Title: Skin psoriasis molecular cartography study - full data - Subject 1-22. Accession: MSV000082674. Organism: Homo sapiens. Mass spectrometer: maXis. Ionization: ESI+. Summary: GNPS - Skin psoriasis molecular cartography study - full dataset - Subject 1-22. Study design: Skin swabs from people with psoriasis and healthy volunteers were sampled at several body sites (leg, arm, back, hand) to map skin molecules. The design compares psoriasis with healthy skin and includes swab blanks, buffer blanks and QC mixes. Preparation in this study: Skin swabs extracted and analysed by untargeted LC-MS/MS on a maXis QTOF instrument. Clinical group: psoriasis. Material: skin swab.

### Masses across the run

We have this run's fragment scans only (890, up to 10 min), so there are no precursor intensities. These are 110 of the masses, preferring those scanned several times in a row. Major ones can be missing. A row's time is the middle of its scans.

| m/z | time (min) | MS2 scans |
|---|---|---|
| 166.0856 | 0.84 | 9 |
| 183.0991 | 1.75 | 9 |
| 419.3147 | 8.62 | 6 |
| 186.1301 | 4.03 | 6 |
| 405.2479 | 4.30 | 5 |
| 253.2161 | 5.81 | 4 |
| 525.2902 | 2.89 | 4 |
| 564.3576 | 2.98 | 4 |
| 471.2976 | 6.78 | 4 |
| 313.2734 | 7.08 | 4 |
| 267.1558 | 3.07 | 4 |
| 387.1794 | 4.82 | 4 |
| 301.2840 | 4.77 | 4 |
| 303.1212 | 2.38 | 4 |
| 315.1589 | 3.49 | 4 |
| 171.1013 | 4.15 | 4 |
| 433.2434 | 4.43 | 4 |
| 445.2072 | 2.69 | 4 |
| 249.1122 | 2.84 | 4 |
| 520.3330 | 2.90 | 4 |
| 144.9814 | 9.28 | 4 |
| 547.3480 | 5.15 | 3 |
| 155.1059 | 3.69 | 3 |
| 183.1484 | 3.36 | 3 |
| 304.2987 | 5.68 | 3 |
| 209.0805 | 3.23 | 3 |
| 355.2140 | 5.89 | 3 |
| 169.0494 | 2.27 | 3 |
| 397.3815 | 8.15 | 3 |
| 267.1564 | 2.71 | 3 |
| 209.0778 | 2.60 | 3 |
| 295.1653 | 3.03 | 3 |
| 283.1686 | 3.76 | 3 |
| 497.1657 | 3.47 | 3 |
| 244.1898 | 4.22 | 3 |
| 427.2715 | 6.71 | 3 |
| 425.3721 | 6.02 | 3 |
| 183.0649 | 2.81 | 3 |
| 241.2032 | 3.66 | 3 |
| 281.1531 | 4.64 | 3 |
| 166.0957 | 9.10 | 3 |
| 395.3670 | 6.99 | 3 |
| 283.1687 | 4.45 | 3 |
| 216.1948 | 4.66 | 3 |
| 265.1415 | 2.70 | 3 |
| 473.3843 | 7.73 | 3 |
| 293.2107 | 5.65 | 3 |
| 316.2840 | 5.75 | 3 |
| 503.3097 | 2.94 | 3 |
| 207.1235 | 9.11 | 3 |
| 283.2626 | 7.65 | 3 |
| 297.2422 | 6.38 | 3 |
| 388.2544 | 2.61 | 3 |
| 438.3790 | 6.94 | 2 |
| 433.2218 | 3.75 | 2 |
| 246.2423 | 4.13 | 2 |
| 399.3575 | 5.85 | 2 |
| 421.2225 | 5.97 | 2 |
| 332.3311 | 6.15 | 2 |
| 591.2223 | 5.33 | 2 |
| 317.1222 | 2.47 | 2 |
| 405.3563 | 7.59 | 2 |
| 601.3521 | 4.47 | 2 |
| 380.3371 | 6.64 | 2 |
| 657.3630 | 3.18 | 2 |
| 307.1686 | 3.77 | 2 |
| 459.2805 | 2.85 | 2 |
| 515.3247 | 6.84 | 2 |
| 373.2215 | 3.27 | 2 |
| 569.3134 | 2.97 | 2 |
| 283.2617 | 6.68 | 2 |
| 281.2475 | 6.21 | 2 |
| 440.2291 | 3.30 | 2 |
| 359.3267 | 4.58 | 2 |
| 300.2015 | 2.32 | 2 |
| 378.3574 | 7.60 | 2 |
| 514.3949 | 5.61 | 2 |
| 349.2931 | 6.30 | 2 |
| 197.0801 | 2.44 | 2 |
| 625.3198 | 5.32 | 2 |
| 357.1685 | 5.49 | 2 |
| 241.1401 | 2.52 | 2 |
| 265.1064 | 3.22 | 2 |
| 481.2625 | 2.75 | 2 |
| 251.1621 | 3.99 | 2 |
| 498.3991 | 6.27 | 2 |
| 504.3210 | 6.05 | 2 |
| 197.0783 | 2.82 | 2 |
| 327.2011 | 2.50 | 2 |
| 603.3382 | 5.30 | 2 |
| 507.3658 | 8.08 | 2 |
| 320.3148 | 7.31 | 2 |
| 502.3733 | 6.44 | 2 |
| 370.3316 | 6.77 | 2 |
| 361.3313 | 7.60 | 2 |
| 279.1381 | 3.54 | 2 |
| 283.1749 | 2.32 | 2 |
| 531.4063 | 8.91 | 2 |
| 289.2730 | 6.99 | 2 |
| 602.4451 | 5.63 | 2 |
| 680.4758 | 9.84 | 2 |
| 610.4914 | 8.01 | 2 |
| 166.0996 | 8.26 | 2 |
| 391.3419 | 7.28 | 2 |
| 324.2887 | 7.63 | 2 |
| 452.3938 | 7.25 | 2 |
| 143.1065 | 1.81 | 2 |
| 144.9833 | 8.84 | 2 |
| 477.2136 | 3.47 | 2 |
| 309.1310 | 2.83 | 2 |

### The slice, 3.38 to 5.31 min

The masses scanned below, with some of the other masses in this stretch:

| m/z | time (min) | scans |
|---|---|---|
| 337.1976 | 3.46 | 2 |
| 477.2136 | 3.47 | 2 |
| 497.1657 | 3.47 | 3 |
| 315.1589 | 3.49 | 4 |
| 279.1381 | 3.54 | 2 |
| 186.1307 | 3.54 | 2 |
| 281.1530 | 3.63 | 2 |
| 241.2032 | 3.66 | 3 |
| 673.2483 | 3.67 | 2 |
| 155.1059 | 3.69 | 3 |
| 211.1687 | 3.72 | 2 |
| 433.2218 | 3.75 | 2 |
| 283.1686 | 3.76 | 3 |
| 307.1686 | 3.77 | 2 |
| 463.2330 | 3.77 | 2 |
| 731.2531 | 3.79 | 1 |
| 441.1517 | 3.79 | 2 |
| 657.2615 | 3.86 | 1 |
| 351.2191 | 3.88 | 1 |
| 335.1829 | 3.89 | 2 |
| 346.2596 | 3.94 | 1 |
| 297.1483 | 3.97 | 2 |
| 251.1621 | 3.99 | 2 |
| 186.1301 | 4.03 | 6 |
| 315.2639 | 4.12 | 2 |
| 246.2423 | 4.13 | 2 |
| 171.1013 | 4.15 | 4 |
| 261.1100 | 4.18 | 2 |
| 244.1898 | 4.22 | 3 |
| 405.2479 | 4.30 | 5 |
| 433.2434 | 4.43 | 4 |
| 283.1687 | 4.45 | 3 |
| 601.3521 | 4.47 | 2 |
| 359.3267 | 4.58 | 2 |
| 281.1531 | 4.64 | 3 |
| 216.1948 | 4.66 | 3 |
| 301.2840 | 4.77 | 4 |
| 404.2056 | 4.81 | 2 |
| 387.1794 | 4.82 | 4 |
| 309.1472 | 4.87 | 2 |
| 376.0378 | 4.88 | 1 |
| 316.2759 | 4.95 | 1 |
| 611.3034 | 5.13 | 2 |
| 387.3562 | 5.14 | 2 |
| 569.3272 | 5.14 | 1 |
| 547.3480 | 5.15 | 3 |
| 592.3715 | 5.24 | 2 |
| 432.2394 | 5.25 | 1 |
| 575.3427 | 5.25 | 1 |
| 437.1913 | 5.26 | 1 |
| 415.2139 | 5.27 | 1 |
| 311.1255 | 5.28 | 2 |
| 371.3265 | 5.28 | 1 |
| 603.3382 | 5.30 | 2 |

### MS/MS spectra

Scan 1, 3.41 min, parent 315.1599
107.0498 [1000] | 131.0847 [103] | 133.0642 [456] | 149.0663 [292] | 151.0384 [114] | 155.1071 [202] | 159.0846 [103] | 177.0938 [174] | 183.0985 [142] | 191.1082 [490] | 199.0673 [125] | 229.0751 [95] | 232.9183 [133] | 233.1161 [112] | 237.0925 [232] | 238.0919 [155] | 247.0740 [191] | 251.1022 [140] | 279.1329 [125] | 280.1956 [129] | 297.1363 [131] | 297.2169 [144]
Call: C19H23O4+; most likely C19H22O4 as [M+H]+. No structure assigned.

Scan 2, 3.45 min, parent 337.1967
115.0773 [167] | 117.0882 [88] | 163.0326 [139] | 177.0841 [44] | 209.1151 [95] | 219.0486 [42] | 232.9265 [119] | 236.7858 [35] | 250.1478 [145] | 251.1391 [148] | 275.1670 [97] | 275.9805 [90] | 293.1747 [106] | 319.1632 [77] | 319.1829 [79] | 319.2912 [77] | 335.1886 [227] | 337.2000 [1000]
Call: Best ion formula, uncertain: C15H25N6O3+.

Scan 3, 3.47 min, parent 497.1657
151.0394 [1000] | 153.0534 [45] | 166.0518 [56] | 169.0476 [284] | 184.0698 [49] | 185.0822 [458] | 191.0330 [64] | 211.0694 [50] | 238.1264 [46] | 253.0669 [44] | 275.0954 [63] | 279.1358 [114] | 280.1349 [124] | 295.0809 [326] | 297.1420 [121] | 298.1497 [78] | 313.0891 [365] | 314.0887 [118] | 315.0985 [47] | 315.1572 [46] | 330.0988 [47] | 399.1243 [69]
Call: Composition C23H29O12+; not identified further. This scan alone may not settle the call.
Peaks:
151.0394 C8H7O3+
153.0534 C8H9O3+
191.0330 C10H7O4+
275.0954 C8H19O10+
279.1358 C19H19O2+
295.0809 C14H15O7+
313.0891 C14H17O8+
315.1572 C19H23O4+

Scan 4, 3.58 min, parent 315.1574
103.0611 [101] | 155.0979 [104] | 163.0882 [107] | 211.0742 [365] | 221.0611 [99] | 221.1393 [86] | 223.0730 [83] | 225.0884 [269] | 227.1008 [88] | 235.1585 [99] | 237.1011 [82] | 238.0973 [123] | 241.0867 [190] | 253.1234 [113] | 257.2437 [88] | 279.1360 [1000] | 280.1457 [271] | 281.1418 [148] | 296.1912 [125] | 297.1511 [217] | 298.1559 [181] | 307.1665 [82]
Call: Best ion formula, uncertain: C19H23O4+.
Peaks:
211.0742 C14H11O2+
238.0973 C16H14O2+•
241.0867 C15H13O3+
253.1234 C17H17O2+
279.1360 C19H19O2+
280.1457 C19H20O2+•
298.1559 C19H22O3+•

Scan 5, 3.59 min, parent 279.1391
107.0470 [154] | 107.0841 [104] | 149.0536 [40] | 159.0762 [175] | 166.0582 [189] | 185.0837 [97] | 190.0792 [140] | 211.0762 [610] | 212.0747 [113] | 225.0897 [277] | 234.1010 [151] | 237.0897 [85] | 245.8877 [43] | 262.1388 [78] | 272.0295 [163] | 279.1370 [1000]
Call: Best ion formula, uncertain: C19H19O2+. This scan alone may not settle the call.

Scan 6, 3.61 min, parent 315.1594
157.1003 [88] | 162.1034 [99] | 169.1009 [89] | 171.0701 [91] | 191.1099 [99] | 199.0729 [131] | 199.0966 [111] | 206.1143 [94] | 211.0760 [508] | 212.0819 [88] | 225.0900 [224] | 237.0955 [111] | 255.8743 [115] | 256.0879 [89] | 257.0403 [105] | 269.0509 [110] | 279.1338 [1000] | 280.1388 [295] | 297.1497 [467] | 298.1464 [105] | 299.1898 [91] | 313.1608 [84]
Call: C19H23O4+; most likely C19H22O4 as [M+H]+. No structure assigned.

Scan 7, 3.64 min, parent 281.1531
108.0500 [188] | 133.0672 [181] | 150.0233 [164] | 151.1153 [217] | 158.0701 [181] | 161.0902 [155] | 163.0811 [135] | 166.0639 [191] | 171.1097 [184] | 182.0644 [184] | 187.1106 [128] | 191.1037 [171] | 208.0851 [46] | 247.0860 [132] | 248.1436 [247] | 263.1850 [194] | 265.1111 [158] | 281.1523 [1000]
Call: Best ion formula, uncertain: C19H21O2+. This scan alone may not settle the call. Much of the strong signal is not assigned to this ion.

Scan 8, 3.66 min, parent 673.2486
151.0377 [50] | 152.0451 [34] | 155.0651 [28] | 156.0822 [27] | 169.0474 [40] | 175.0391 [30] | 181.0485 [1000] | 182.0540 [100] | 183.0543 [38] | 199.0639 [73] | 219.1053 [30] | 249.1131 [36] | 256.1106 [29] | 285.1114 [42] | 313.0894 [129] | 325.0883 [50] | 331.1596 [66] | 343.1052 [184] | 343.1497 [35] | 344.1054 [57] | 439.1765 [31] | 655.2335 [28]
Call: C34H41O14+; most likely C34H40O14 as [M+H]+. No structure assigned.
Peaks:
151.0377 C8H7O3+
181.0485 C9H9O4+
285.1114 C17H17O4+
313.0894 C14H17O8+
331.1596 C12H27O10+

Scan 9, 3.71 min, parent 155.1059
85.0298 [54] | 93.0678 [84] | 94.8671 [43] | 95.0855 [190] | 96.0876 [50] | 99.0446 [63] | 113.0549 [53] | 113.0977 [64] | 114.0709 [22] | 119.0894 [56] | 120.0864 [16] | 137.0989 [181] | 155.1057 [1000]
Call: C9H15O2+; most likely C9H14O2 as [M+H]+. No structure assigned.

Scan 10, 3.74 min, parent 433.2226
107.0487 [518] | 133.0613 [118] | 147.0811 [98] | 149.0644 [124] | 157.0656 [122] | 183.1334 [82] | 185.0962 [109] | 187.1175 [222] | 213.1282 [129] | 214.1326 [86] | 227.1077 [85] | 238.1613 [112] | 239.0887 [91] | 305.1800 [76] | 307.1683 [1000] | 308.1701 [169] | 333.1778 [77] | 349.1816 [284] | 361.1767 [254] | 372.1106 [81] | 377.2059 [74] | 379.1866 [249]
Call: C24H33O7+; most likely C24H32O7 as [M+H]+. No structure assigned. This scan alone may not settle the call.
Peaks:
107.0487 C7H7O+
147.0811 C10H11O+
157.0656 C11H9O+
185.0962 C13H13O+
213.1282 C15H17O+
227.1077 C15H15O2+
307.1683 C21H23O2+
349.1816 C23H25O3+
361.1767 C24H25O3+

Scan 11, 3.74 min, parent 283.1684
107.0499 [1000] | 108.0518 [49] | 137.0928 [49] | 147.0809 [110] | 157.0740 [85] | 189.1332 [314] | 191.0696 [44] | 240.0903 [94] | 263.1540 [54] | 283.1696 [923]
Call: C19H23O2+; most likely C19H22O2 as [M+H]+. No structure assigned. This scan alone may not settle the call.
Peaks:
107.0499 C7H7O+
147.0809 C10H11O+
283.1696 C19H23O2+ precursor

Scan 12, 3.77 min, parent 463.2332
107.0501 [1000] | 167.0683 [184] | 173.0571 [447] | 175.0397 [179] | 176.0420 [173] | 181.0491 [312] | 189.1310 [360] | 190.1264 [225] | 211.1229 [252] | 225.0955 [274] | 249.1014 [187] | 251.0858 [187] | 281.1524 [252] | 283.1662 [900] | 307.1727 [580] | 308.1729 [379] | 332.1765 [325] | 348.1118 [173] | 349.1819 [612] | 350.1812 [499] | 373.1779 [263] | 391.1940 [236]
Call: [M+H]+ of C25H34O8; a weak lead is OCC1OC(OC(CCCCc2ccc(O)cc2)CCc2ccc(O)cc2)C(O)C(O)C1O or something close to it. Much of the strong signal is not assigned to this ion.

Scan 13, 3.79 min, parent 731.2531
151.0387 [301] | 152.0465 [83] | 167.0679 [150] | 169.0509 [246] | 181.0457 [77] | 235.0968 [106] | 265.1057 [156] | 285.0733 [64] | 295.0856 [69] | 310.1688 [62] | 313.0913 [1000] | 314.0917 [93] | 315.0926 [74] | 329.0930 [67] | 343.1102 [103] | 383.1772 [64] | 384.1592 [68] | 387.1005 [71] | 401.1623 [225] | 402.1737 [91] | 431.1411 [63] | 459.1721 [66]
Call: Best ion formula, uncertain: C36H43O16+.
Peaks:
151.0387 C8H7O3+
235.0968 C13H15O4+
265.1057 C14H17O5+
285.0733 C16H13O5+
313.0913 C14H17O8+
315.0926 C10H19O11+
343.1102 C26H15O+
383.1772 C30H23+
387.1005 C27H15O3+
401.1623 C15H29O12+
431.1411 C15H27O14+
459.1721 C17H31O14+

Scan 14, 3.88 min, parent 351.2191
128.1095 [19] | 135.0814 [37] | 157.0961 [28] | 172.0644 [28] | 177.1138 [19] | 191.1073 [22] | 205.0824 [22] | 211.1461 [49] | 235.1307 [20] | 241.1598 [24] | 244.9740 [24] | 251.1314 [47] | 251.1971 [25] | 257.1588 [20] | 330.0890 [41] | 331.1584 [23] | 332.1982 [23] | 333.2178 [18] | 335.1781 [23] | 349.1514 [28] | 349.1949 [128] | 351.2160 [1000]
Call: Best ion formula, uncertain: C20H31O5+. This scan alone may not settle the call.

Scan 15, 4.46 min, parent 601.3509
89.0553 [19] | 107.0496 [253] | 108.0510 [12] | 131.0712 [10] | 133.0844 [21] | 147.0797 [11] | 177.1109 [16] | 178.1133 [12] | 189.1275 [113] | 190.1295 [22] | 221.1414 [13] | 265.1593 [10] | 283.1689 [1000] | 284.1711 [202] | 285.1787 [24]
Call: Best ion formula, uncertain: C38H49O6+.
Peaks:
107.0496 C7H7O+
189.1275 C13H17O+
283.1689 C19H23O2+

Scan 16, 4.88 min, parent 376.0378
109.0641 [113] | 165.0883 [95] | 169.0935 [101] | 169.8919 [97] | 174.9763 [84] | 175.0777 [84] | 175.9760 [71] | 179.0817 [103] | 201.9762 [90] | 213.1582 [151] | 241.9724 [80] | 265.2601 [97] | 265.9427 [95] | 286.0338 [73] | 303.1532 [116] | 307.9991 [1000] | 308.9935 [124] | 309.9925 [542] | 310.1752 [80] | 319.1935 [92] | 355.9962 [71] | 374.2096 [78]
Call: Tentatively Prochloraz, CCCN(CCOc1c(Cl)cc(Cl)cc1Cl)C(=O)n1ccnc1 (C15H16Cl3N3O2, [M+H]+). Class: Phenol ethers.
Candidates for C15H16Cl3N3O2 [M+H]+, with the chance of each:
Prochloraz, CCCN(CCOc1c(Cl)cc(Cl)cc1Cl)C(=O)n1ccnc1, p=0.61
CC(C)N(CCOc1c(Cl)cc(Cl)cc1Cl)C(=O)n1ccnc1, p=0.04
something else, p=0.35
Peaks:
109.0641 C7H9O+
179.0817 C9H11N2O2+
307.9991 C12H13Cl3NO2+
308.9935 C11H12Cl3N2O2+

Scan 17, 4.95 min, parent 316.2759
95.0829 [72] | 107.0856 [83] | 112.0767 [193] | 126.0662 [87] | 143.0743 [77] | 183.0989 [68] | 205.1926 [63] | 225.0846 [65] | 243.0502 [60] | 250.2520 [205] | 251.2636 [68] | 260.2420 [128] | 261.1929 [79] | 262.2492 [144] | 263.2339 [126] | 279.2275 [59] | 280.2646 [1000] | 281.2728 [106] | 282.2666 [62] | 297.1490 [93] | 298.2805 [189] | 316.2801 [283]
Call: Small ions: 112.0767 C6H10NO+, 107.0856 C8H11+.

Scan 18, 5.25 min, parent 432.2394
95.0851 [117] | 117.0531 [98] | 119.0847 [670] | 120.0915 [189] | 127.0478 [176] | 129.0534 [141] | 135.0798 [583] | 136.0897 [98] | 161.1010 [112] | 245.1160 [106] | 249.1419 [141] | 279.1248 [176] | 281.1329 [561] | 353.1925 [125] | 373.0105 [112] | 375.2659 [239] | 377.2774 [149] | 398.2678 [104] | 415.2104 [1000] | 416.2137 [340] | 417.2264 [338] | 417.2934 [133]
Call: Composition C24H34NO6+; not identified further. This scan alone may not settle the call.

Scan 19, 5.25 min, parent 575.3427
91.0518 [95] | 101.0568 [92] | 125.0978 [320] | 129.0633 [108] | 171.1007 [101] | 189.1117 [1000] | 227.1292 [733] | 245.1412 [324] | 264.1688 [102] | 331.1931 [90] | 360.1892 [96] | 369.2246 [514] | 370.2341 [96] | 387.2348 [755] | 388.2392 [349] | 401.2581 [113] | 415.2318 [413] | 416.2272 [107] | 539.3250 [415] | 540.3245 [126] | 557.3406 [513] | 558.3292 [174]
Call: Best ion formula, uncertain: C29H51O11+.
Peaks:
171.1007 C9H15O3+
189.1117 C9H17O4+
227.1292 C12H19O4+
369.2246 C20H33O6+
387.2348 C20H35O7+
415.2318 C21H35O8+
539.3250 C29H47O9+

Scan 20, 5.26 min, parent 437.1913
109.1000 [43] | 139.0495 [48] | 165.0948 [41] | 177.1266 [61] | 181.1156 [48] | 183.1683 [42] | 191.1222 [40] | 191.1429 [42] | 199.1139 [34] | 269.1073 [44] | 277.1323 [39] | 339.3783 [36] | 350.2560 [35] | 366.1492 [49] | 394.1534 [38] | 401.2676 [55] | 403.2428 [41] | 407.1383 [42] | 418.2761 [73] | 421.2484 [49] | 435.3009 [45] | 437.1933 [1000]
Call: Best ion formula, uncertain: C24H30NaO6+. This ion alone may not settle the call.

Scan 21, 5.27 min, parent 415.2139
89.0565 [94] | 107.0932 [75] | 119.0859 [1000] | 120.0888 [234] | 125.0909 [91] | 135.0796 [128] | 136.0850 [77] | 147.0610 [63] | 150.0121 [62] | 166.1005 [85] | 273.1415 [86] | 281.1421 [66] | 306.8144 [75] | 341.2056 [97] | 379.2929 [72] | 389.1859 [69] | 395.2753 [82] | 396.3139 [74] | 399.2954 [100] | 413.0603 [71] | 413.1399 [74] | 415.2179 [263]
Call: C24H31O6+; most likely C24H30O6 as [M+H]+. No structure assigned. This scan alone may not settle the call.
Peaks:
119.0859 C9H11+
135.0796 C9H11O+

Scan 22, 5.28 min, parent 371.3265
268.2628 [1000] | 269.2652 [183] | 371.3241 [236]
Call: Best ion formula, uncertain: C21H43N2O3+.
Peaks:
268.2628 C17H34NO+
371.3241 C21H43N2O3+ precursor

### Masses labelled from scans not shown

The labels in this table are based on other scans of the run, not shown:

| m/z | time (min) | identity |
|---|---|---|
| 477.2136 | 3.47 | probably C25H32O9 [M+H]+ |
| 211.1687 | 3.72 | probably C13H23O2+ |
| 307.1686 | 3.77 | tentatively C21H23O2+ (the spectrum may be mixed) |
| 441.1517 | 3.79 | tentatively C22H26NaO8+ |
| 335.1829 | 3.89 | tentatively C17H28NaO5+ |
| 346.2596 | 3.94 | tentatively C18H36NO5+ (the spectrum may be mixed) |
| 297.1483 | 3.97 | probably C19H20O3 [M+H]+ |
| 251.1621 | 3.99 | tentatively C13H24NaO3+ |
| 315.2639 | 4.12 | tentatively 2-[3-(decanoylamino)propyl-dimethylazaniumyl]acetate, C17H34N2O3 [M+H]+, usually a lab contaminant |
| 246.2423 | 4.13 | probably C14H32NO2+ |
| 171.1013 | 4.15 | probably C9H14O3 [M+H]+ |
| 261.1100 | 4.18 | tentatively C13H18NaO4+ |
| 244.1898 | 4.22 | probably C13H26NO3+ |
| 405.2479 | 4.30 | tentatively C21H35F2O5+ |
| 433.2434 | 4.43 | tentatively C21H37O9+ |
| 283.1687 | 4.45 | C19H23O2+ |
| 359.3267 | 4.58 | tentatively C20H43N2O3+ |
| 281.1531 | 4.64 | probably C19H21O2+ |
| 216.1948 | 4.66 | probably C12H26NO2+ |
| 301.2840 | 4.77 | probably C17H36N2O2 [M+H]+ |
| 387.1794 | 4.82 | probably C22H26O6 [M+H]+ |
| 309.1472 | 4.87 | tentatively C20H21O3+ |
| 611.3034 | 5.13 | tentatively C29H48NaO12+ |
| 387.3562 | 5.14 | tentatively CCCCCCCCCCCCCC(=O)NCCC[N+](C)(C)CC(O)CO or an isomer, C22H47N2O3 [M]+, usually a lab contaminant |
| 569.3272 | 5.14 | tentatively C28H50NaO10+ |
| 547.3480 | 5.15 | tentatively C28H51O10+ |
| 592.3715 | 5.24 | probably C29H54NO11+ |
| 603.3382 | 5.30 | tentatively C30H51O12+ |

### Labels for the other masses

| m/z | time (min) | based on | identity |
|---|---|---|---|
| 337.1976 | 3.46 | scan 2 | tentatively C15H25N6O3+ |
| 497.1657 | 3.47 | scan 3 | probably C23H29O12+ |
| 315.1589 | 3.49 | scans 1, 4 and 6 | probably C19H22O4 [M+H]+ |
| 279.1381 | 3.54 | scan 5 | tentatively C19H19O2+ |
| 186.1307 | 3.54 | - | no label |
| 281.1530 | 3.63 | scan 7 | tentatively C19H21O2+ (the spectrum may be mixed) |
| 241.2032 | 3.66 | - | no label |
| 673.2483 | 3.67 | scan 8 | probably C34H40O14 [M+H]+ |
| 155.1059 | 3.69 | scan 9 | probably C9H14O2 [M+H]+ |
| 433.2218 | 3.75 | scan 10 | probably C24H32O7 [M+H]+ |
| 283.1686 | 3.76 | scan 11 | probably C19H22O2 [M+H]+ |
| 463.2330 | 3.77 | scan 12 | tentatively OCC1OC(OC(CCCCc2ccc(O)cc2)CCc2ccc(O)cc2)C(O)C(O)C1O or an isomer, C25H34O8 [M+H]+ (the spectrum may be mixed) |
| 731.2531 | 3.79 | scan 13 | tentatively C36H43O16+ |
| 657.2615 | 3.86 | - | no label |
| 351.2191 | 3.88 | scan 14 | tentatively C20H31O5+ |
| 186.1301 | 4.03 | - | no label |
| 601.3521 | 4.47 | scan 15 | tentatively C38H49O6+ |
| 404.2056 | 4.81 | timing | probably [M+NH4]+ of the molecule that gives 387.1794 (C22H26O6) |
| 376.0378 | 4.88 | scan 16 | tentatively Prochloraz, C15H16Cl3N3O2 [M+H]+ |
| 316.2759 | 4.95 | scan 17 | no label |
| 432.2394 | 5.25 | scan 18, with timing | probably [M+NH4]+ of the molecule that gives 415.2139 (C24H30O6) |
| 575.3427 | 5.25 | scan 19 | tentatively C29H51O11+ |
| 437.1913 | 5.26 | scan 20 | tentatively C24H30NaO6+ |
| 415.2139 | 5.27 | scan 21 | probably C24H30O6 [M+H]+ |
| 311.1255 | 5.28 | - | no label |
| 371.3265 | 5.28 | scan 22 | tentatively C21H43N2O3+ |

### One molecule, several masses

- At 4.82 min, 2 masses probably come from one molecule, C22H26O6: 387.1794 [M+H]+ and 404.2056 [M+NH4]+.
- At 5.27 min, 2 masses probably come from one molecule, C24H30O6: 415.2139 [M+H]+ and 432.2394 [M+NH4]+.